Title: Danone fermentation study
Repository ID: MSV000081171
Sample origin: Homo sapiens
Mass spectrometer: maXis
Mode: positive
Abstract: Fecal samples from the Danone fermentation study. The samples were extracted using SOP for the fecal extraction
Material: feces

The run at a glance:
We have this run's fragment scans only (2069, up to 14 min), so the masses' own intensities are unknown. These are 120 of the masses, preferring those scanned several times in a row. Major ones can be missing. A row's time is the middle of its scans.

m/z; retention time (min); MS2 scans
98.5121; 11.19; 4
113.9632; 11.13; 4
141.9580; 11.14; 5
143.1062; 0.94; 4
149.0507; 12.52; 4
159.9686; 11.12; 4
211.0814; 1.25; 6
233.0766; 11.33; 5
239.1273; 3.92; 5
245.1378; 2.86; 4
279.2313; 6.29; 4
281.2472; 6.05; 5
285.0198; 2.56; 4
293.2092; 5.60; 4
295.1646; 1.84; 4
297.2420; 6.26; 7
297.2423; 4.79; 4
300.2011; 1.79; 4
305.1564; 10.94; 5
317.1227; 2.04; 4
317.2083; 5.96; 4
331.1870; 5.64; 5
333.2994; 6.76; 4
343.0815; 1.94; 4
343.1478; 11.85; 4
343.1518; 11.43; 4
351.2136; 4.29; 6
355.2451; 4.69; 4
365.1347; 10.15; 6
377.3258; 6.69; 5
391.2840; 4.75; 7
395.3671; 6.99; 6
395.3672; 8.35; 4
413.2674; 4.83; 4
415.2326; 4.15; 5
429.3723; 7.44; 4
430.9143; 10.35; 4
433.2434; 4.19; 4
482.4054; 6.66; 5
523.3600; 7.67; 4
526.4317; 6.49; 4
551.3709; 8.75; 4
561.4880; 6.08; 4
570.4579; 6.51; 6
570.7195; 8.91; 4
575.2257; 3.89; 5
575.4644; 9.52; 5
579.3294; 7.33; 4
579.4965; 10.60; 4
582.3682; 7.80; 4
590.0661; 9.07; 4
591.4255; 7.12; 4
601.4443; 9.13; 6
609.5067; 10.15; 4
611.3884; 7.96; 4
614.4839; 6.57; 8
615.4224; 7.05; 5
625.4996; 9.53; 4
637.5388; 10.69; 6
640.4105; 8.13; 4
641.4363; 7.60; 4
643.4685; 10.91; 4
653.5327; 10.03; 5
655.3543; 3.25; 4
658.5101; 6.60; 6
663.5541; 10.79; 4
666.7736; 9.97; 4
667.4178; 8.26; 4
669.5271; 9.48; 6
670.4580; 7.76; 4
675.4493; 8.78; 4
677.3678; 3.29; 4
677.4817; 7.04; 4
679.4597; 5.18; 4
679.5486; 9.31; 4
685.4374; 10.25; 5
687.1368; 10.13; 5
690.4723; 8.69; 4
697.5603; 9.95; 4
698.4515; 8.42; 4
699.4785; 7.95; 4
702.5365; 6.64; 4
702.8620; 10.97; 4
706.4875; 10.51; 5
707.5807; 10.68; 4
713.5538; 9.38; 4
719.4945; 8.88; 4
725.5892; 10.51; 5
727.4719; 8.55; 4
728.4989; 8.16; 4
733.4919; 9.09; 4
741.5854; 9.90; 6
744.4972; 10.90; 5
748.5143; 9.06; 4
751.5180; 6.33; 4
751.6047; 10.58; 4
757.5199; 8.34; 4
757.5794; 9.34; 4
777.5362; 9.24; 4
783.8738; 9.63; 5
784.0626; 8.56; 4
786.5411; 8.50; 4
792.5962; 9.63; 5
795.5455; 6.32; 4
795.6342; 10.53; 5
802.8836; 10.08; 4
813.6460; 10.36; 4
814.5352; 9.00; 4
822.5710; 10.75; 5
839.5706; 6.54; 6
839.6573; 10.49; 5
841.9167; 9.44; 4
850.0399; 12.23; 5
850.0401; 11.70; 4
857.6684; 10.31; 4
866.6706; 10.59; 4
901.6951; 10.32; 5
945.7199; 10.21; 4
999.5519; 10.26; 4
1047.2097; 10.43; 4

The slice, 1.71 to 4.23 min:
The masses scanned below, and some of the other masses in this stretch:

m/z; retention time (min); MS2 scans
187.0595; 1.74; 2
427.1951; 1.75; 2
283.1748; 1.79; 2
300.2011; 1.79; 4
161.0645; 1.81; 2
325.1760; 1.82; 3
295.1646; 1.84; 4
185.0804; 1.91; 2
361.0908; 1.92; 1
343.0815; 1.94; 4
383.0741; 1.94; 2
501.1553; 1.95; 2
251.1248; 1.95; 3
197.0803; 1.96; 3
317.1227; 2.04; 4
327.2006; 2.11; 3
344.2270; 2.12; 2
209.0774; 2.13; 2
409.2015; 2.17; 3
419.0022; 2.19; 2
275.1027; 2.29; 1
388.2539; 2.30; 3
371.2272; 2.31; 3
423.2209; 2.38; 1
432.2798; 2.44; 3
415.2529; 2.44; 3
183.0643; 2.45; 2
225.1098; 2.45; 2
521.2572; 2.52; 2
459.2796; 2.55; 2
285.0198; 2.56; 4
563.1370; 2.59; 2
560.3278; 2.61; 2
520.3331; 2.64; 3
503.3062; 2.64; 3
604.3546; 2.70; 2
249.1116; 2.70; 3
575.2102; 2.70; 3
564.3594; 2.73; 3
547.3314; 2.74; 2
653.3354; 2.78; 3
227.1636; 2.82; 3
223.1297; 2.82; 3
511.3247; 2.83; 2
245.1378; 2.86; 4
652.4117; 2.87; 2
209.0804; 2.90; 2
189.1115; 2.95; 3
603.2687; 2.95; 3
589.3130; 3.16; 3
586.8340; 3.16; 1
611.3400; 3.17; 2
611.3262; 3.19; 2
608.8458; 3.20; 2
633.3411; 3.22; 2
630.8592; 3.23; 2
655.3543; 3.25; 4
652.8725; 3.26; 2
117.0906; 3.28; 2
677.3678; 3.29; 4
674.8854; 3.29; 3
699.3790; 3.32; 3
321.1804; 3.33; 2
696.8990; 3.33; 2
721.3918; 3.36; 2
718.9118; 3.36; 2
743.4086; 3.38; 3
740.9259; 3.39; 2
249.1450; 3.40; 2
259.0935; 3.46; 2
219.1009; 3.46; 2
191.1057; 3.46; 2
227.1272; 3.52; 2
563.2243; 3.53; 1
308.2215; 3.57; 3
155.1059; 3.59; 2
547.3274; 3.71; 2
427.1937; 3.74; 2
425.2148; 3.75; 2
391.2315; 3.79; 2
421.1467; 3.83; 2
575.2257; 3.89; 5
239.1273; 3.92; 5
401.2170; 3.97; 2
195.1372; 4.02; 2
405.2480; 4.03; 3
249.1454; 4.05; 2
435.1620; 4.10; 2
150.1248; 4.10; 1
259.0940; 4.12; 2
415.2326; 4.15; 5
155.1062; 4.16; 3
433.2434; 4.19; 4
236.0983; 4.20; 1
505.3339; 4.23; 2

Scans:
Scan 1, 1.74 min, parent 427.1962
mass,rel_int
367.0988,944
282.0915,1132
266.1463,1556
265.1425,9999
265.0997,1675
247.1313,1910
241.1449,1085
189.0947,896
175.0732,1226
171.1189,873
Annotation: Tentative composition C21H31O9+.
Peaks: 265.1425 C15H21O4+ (C6H10O5 lost); 247.1313 C15H19O3+ (C6H12O6 lost)

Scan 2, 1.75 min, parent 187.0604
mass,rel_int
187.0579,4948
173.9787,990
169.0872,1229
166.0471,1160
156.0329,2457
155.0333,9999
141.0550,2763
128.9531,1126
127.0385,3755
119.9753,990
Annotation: Likely formula C8H10O5 ([M+H]+, ion C8H11O5+).
Peaks: 187.0579 C8H11O5+ (precursor); 155.0333 C7H7O4+ (CH4O lost); 141.0550 C7H9O3+ (CH2O2 lost); 127.0385 C6H7O3+ (C2H4O2 lost)

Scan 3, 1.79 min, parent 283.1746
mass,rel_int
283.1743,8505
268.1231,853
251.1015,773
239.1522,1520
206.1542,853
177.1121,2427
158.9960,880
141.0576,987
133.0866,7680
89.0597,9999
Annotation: Tentatively Hexaethylene glycol, OCCOCCOCCOCCOCCOCCO (C12H26O7, [M+H]+).
Candidates for C12H26O7 [M+H]+, with the chance of each: 58% Hexaethylene glycol, OCCOCCOCCOCCOCCOCCO; 42% not listed
Peaks: 283.1743 C12H27O7+ (precursor); 177.1121 C8H17O4+ (C4H10O3 lost); 133.0866 C6H13O3+ (C6H14O4 lost); 89.0597 C4H9O2+ (C8H18O5 lost)

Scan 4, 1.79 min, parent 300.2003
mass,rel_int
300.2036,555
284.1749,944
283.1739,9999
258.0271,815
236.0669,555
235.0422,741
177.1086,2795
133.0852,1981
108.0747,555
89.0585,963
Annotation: Appears at about the same time as scan 3, and the two masses fit one molecule, C12H26O7, as [M+H]+ there and [M+NH4]+ here. Tentatively Hexaethylene glycol, OCCOCCOCCOCCOCCOCCO (C12H26O7, [M+NH4]+). This scan alone may not settle the call.
Candidates for C12H26O7 [M+NH4]+, with the chance of each: 54% Hexaethylene glycol, OCCOCCOCCOCCOCCOCCO; 46% not listed
Peaks: 300.2036 C12H30NO7+ (precursor); 283.1739 C12H27O7+ (NH3 lost); 133.0852 C6H13O3+

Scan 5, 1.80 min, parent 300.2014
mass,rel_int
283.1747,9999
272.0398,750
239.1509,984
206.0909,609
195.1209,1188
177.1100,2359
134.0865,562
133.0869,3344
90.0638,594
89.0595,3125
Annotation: Comes out with scan 3, and the two masses fit one molecule, C12H26O7, as [M+H]+ there and [M+NH4]+ here. Tentatively Hexaethylene glycol, OCCOCCOCCOCCOCCOCCO (C12H26O7, [M+NH4]+).
Candidates for C12H26O7 [M+NH4]+, with the chance of each: 58% Hexaethylene glycol, OCCOCCOCCOCCOCCOCCO; 42% not listed
Peaks: 283.1747 C12H27O7+ (NH3 lost); 89.0595 C4H9O2+

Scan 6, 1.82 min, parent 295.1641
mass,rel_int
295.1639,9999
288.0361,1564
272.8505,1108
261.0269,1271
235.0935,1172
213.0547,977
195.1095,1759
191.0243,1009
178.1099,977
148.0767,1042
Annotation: Tentative composition C15H23N2O4+. This scan alone may not settle the call.

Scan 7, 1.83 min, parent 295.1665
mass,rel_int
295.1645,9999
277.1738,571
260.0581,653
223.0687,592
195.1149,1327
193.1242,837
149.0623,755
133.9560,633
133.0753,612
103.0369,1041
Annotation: Tentative composition C15H23N2O4+. This scan alone may not settle the call.

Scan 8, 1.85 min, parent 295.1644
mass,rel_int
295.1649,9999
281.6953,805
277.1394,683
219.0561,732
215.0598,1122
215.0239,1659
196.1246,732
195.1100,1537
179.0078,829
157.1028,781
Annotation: Composition C15H23N2O4+; not identified further. This scan alone may not settle the call.

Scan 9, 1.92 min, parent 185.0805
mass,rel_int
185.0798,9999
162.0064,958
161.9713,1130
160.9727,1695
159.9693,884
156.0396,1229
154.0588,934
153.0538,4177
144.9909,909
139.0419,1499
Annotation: Likely formula C9H12O4 ([M+H]+, ion C9H13O4+).

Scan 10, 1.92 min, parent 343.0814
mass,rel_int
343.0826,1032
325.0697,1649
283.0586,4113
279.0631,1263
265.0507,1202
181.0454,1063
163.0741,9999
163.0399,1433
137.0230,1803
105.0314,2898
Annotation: Tentative composition C18H15O7+. This scan alone may not settle the call.

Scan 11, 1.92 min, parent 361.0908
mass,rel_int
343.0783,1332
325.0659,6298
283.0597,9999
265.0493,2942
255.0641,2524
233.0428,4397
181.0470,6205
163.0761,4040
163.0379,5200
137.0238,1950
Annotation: Tentative composition C18H17O8+.
Peaks: 283.0597 C16H11O5+ (C2H6O3 lost); 265.0493 C16H9O4+; 255.0641 C15H11O4+ (C3H6O4 lost); 233.0428 C12H9O5+ (C6H8O3 lost); 163.0761 C10H11O2+ (C8H6O6 lost); 163.0379 C9H7O3+ (C9H10O5 lost); 137.0238 C7H5O3+

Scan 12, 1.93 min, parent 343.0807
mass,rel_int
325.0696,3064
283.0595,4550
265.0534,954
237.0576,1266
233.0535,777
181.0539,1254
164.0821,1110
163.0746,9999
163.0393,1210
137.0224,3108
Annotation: Tentative composition C18H15O7+. This scan alone may not settle the call.
Peaks: 325.0696 C18H13O6+ (H2O lost); 283.0595 C16H11O5+ (C2H4O2 lost); 163.0746 C10H11O2+ (C8H4O5 lost); 163.0393 C9H7O3+ (C9H8O4 lost); 137.0224 C7H5O3+

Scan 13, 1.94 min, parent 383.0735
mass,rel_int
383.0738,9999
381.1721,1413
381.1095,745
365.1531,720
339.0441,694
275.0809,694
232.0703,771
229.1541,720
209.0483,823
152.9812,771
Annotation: Tentative composition C18H16NaO8+. This ion alone may not settle the call.

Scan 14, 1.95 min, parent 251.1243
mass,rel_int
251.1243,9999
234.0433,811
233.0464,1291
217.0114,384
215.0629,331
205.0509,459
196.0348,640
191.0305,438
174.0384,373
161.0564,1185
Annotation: Tentative composition C12H20NaO4+. This scan alone may not settle the call.

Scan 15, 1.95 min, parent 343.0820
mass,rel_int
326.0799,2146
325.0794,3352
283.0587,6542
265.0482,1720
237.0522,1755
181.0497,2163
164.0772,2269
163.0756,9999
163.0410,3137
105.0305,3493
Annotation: Tentative composition C18H15O7+.
Peaks: 326.0799 C18H14O6+•; 283.0587 C16H11O5+ (C2H4O2 lost); 265.0482 C16H9O4+ (C2H6O3 lost); 181.0497 C9H9O4+ (C9H6O3 lost); 163.0756 C10H11O2+ (C8H4O5 lost)

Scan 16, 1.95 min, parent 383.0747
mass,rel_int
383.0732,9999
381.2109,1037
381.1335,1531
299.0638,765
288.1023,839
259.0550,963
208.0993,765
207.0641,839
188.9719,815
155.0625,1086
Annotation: Tentative composition C18H16NaO8+. This ion alone may not settle the call.

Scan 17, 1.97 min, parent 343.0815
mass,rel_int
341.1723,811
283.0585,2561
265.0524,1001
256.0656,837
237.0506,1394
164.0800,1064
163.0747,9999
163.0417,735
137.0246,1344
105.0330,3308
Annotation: Tentative composition C18H15O7+.
Peaks: 283.0585 C16H11O5+ (C2H4O2 lost); 163.0747 C10H11O2+ (C8H4O5 lost); 105.0330 C7H5O+

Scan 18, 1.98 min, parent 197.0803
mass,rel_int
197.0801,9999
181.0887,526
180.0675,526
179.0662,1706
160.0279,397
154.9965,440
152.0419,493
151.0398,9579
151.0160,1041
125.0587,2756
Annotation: Composition C10H13O4+; not identified further. This scan alone may not settle the call.

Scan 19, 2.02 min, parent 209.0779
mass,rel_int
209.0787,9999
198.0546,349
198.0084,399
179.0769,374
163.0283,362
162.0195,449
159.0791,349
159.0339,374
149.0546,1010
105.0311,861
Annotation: Tentative composition C9H14NaO4+. This scan alone may not settle the call.

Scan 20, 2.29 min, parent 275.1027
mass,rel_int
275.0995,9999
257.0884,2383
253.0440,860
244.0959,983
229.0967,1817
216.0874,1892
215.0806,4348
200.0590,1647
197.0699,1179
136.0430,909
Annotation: Mass differences fit CH2O2 to 229.0967, C2H4O2 to 215.0806. Formula: undetermined. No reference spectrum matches.

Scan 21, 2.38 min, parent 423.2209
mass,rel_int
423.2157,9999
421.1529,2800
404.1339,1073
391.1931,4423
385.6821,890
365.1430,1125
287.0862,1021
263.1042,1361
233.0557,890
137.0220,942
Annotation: Mass differences fit CH4O to 391.1931. Formula: undetermined. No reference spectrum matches.

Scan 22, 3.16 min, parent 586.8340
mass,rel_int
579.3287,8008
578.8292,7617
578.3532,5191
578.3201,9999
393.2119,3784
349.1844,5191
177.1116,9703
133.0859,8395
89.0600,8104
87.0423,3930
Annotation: Low-mass fragments fit 133.0859 C6H13O3+, 89.0600 C4H9O2+. Often a marker: 133.0859 (polyethylene glycol unit), 89.0600 (polyethylene glycol unit); isomers are possible. Formula: undetermined. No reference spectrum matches.

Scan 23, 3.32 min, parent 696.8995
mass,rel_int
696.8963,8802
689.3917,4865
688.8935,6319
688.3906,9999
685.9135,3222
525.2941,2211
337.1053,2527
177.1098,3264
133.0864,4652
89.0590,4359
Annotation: Low-mass fragments fit 133.0864 C6H13O3+, 89.0590 C4H9O2+. Often a marker: 133.0864 (polyethylene glycol unit), 89.0590 (polyethylene glycol unit); isomers are possible. Formula: undetermined. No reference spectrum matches.

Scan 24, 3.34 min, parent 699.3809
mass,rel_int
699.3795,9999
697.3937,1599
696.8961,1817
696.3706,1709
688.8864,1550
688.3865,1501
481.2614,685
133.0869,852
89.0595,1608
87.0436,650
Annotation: Low-mass fragments fit 89.0595 C4H9O2+, 87.0436 C4H7O2+. Often a marker: 89.0595 (polyethylene glycol unit); isomers are possible. Formula: undetermined. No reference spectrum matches.

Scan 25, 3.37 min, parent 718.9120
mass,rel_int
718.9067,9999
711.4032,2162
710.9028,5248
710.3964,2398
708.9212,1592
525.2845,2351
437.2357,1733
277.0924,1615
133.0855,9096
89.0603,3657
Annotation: Low-mass fragments fit 89.0603 C4H9O2+. Often a marker: 89.0603 (polyethylene glycol unit); isomers are possible. Formula: undetermined. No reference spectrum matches.

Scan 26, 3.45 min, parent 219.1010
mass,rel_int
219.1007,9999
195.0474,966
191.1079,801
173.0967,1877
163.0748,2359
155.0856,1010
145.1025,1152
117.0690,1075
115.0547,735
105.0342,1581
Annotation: Composition C13H15O3+; not identified further.

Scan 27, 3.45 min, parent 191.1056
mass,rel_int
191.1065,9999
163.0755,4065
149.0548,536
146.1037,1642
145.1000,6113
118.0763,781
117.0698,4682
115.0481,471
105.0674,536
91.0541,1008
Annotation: Likely formula C12H14O2 ([M+H]+, ion C12H15O2+). This scan alone may not settle the call.
Peaks: 191.1065 C12H15O2+ (precursor); 163.0755 C10H11O2+ (C2H4 lost); 145.1000 C11H13+ (CH2O2 lost); 117.0698 C9H9+ (C3H6O2 lost); 91.0541 C7H7+ (C5H8O2 lost)

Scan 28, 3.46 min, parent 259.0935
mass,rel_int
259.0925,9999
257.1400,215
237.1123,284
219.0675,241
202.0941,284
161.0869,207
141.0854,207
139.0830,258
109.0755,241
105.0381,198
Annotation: Tentative composition C13H16NaO4+. This ion alone may not settle the call.

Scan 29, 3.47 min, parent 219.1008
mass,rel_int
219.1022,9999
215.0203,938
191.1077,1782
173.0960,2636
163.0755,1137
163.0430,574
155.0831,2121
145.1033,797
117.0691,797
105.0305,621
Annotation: Composition C13H15O3+; not identified further.

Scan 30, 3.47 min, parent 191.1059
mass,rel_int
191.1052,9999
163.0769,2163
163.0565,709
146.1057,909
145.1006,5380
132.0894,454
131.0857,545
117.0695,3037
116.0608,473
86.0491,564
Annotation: Likely formula C12H14O2 ([M+H]+, ion C12H15O2+). This scan alone may not settle the call.
Peaks: 191.1052 C12H15O2+ (precursor); 145.1006 C11H13+ (CH2O2 lost); 131.0857 C10H11+ (C2H4O2 lost); 117.0695 C9H9+ (C3H6O2 lost)

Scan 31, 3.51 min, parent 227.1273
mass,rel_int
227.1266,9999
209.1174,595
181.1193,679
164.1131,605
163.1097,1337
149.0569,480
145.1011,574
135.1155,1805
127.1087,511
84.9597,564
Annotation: Tentative composition C12H19O4+.

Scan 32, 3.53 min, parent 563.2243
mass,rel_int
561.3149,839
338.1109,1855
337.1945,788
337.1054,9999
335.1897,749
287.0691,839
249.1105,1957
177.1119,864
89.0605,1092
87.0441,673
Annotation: Low-mass fragments fit 89.0605 C4H9O2+, 87.0441 C4H7O2+. Ranked ion formulas (unconfirmed): C30H36NaO9+, score 0.25. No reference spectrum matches.

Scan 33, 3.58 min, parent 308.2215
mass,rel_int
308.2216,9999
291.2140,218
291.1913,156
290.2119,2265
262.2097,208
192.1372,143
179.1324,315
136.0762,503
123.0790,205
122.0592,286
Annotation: Likely formula C18H29NO3 ([M+H]+, ion C18H30NO3+).
Candidates for C18H29NO3 [M+H]+, with the chance of each: 38% O=C(O)CC1(CN2CC3(CCCCC3)CC2=O)CCCCC1; 10% CC(=O)CCCCCCCCCCc1c(O)ccc(C)[n+]1[O-]; 52% not listed
Peaks: 308.2216 C18H30NO3+ (precursor); 290.2119 C18H28NO2+ (H2O lost); 192.1372 C12H18NO+ (C6H12O2 lost); 136.0762 C8H10NO+ (C10H20O2 lost); 122.0592 C7H8NO+ (C11H22O2 lost)

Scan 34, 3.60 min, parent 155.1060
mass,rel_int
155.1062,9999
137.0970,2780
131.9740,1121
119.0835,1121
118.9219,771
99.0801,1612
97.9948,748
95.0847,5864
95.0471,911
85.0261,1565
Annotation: Likely formula C9H14O2 ([M+H]+, ion C9H15O2+).

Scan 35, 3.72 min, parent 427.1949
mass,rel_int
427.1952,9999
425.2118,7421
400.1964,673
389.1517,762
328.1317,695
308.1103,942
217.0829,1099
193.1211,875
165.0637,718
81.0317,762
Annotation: Tentative composition C19H32NaO9+. This ion alone may not settle the call.

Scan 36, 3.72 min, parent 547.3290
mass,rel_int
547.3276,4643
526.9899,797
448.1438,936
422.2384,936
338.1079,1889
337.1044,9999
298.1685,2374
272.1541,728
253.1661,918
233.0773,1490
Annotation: Tentative composition C32H43N4O4+. This scan alone may not settle the call.
Peaks: 547.3276 C32H43N4O4+ (precursor); 337.1044 C18H15N3O4+•; 298.1685 C18H22N2O2+•; 253.1661 C12H21N4O2+

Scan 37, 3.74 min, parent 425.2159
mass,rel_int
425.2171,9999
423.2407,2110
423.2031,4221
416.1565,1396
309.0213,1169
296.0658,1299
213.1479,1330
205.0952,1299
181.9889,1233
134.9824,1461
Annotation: Formula: undetermined. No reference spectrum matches.

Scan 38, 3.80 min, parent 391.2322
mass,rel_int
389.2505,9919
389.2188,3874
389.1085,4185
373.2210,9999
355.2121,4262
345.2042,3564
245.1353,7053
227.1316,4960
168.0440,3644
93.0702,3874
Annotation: Tentative composition C19H35O8+. This scan alone may not settle the call.

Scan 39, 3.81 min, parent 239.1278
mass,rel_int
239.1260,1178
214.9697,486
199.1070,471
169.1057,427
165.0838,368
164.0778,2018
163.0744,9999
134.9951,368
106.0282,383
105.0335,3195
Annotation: Likely formula C13H18O4 ([M+H]+, ion C13H19O4+). This scan alone may not settle the call.
Candidates for C13H18O4 [M+H]+, with the chance of each: 17% 1-(2-hydroxypropoxy)propan-2-yl benzoate, CC(O)COCC(C)OC(=O)c1ccccc1; 8% 1-(1-hydroxypropan-2-yloxy)propan-2-yl benzoate, CC(CO)OCC(C)OC(=O)c1ccccc1; 8% 2-(2-hydroxypropoxy)propyl benzoate, CC(O)COC(C)COC(=O)c1ccccc1; 5% 3-(3-hydroxypropoxy)propyl benzoate, O=C(OCCCOCCCO)c1ccccc1; 4% 2-(1-hydroxypropan-2-yloxy)propyl benzoate, CC(CO)OC(C)COC(=O)c1ccccc1; 58% not listed
Peaks: 239.1260 C13H19O4+ (precursor); 163.0744 C10H11O2+ (C3H8O2 lost); 105.0335 C7H5O+ (C6H14O3 lost)

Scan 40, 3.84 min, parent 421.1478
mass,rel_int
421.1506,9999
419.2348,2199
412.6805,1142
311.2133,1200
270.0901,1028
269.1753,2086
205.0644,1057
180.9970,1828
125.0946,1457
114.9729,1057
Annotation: Tentative composition C20H22N4NaO5+. This ion alone may not settle the call.

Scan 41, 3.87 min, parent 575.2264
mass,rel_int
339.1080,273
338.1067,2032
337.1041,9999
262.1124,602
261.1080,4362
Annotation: Tentative composition C31H36NaO9+.
Peaks: 337.1041 C18H18NaO5+; 261.1080 C13H18NaO4+

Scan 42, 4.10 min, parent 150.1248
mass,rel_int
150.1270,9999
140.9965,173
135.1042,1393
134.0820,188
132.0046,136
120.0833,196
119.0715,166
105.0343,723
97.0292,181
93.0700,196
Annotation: Formula: undetermined. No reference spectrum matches.

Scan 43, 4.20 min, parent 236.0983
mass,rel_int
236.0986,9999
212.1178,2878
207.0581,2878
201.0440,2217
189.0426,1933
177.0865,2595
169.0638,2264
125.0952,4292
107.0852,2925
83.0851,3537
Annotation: Low-mass fragments fit 83.0851 C6H11+. Formula: undetermined. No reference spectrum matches.

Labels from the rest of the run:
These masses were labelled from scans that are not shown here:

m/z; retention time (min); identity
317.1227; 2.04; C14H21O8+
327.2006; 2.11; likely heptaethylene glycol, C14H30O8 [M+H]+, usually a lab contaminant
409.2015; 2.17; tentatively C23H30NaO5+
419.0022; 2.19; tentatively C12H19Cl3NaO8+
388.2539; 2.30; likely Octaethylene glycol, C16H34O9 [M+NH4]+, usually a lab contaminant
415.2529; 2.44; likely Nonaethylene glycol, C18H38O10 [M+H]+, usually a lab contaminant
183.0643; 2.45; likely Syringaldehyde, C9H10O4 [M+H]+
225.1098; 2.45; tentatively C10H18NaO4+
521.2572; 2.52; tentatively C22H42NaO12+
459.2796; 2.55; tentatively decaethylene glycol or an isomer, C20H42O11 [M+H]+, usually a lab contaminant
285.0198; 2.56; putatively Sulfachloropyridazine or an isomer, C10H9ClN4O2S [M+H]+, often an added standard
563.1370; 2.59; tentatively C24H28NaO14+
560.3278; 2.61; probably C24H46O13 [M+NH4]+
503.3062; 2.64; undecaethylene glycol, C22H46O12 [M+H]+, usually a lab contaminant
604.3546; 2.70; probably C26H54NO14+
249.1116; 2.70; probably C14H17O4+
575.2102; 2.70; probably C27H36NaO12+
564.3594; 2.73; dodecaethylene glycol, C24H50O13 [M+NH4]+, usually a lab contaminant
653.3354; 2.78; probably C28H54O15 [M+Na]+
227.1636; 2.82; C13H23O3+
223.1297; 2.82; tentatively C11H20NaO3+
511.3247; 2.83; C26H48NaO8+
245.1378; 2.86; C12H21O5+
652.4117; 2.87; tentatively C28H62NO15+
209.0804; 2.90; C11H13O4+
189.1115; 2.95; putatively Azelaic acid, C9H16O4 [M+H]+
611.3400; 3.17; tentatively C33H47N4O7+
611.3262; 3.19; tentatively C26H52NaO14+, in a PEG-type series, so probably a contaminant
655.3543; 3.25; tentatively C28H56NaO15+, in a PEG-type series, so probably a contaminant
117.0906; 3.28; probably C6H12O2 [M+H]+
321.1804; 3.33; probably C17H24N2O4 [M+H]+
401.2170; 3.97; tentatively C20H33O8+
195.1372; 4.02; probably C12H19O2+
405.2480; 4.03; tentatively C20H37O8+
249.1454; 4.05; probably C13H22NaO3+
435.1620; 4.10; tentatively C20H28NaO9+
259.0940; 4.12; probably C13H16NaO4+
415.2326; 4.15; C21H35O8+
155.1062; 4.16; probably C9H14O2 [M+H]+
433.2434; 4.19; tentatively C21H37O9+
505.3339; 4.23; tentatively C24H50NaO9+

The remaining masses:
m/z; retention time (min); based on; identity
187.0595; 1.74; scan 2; probably C8H10O5 [M+H]+
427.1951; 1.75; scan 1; tentatively C21H31O9+
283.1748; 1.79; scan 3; tentatively Hexaethylene glycol, C12H26O7 [M+H]+, usually a lab contaminant
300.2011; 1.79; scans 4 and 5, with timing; probably [M+NH4]+ of the molecule that gives 283.1748 (tentatively Hexaethylene glycol), usually a lab contaminant
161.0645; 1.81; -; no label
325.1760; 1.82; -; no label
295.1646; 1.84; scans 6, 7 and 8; tentatively C15H23N2O4+
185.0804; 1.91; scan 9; probably C9H12O4 [M+H]+
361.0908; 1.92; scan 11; tentatively C18H17O8+
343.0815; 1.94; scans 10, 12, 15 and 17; tentatively C18H15O7+
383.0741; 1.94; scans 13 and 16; tentatively C18H16NaO8+
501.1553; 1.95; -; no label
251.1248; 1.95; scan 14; tentatively C12H20NaO4+
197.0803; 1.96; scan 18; probably C10H13O4+
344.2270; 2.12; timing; probably [M+NH4]+ of the molecule that gives 327.2006 (likely heptaethylene glycol), usually a lab contaminant
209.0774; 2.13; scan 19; tentatively C9H14NaO4+
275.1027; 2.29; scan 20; no label
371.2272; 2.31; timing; probably [M+H]+ of the molecule that gives 388.2539 (likely Octaethylene glycol), usually a lab contaminant
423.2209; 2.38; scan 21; no label
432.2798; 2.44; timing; probably [M+NH4]+ of the molecule that gives 415.2529 (likely Nonaethylene glycol), usually a lab contaminant
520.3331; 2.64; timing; probably [M+NH4]+ of the molecule that gives 503.3062 (undecaethylene glycol), usually a lab contaminant
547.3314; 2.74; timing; probably [M+H]+ of the molecule that gives 564.3594 (dodecaethylene glycol), usually a lab contaminant
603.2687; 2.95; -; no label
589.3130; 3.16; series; likely an ethoxylated polymer, one of a series with steps of C2H4O
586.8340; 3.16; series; likely an ethoxylated polymer, one of a series with steps of C2H4O
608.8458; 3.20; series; likely an ethoxylated polymer, one of a series with steps of C2H4O
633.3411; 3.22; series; likely an ethoxylated polymer, one of a series with steps of C2H4O
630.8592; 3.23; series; likely an ethoxylated polymer, one of a series with steps of C2H4O
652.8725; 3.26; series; likely an ethoxylated polymer, one of a series with steps of C2H4O
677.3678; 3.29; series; likely an ethoxylated polymer, one of a series with steps of C2H4O
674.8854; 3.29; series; likely an ethoxylated polymer, one of a series with steps of C2H4O
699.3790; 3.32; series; likely an ethoxylated polymer, one of a series with steps of C2H4O
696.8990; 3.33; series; likely an ethoxylated polymer, one of a series with steps of C2H4O
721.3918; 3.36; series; likely an ethoxylated polymer, one of a series with steps of C2H4O
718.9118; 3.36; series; likely an ethoxylated polymer, one of a series with steps of C2H4O
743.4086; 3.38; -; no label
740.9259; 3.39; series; likely an ethoxylated polymer, one of a series with steps of C2H4O
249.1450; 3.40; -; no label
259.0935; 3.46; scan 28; tentatively C13H16NaO4+
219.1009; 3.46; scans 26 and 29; probably C13H15O3+
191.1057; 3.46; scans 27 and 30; probably C12H14O2 [M+H]+
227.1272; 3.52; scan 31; tentatively C12H19O4+
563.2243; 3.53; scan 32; no label
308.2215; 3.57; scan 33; probably C18H29NO3 [M+H]+
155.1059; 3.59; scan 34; probably C9H14O2 [M+H]+
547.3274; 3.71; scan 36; tentatively C32H43N4O4+
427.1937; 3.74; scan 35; tentatively C19H32NaO9+
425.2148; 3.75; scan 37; no label
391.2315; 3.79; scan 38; tentatively C19H35O8+
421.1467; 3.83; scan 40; tentatively C20H22N4NaO5+
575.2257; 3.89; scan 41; tentatively C31H36NaO9+
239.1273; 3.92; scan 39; probably C13H18O4 [M+H]+
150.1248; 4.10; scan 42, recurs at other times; no label (perhaps background, or a peak's tail)
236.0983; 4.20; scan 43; no label

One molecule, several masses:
- At 1.79 min, 2 masses probably come from one molecule, tentatively Hexaethylene glycol (C12H26O7), usually a lab contaminant: 283.1748 [M+H]+ and 300.2011 [M+NH4]+.
- At 2.11 min, 2 masses probably come from one molecule, likely heptaethylene glycol (C14H30O8), usually a lab contaminant: 327.2006 [M+H]+ and 344.2270 [M+NH4]+.
- At 2.30 min, 2 masses probably come from one molecule, likely Octaethylene glycol (C16H34O9), usually a lab contaminant: 388.2539 [M+NH4]+ and 371.2272 [M+H]+.
- At 2.44 min, 2 masses probably come from one molecule, likely Nonaethylene glycol (C18H38O10), usually a lab contaminant: 415.2529 [M+H]+ and 432.2798 [M+NH4]+.
- At 2.64 min, 2 masses probably come from one molecule, undecaethylene glycol (C22H46O12), usually a lab contaminant: 503.3062 [M+H]+ and 520.3331 [M+NH4]+.
- At 2.73 min, 2 masses probably come from one molecule, dodecaethylene glycol (C24H50O13), usually a lab contaminant: 564.3594 [M+NH4]+ and 547.3314 [M+H]+.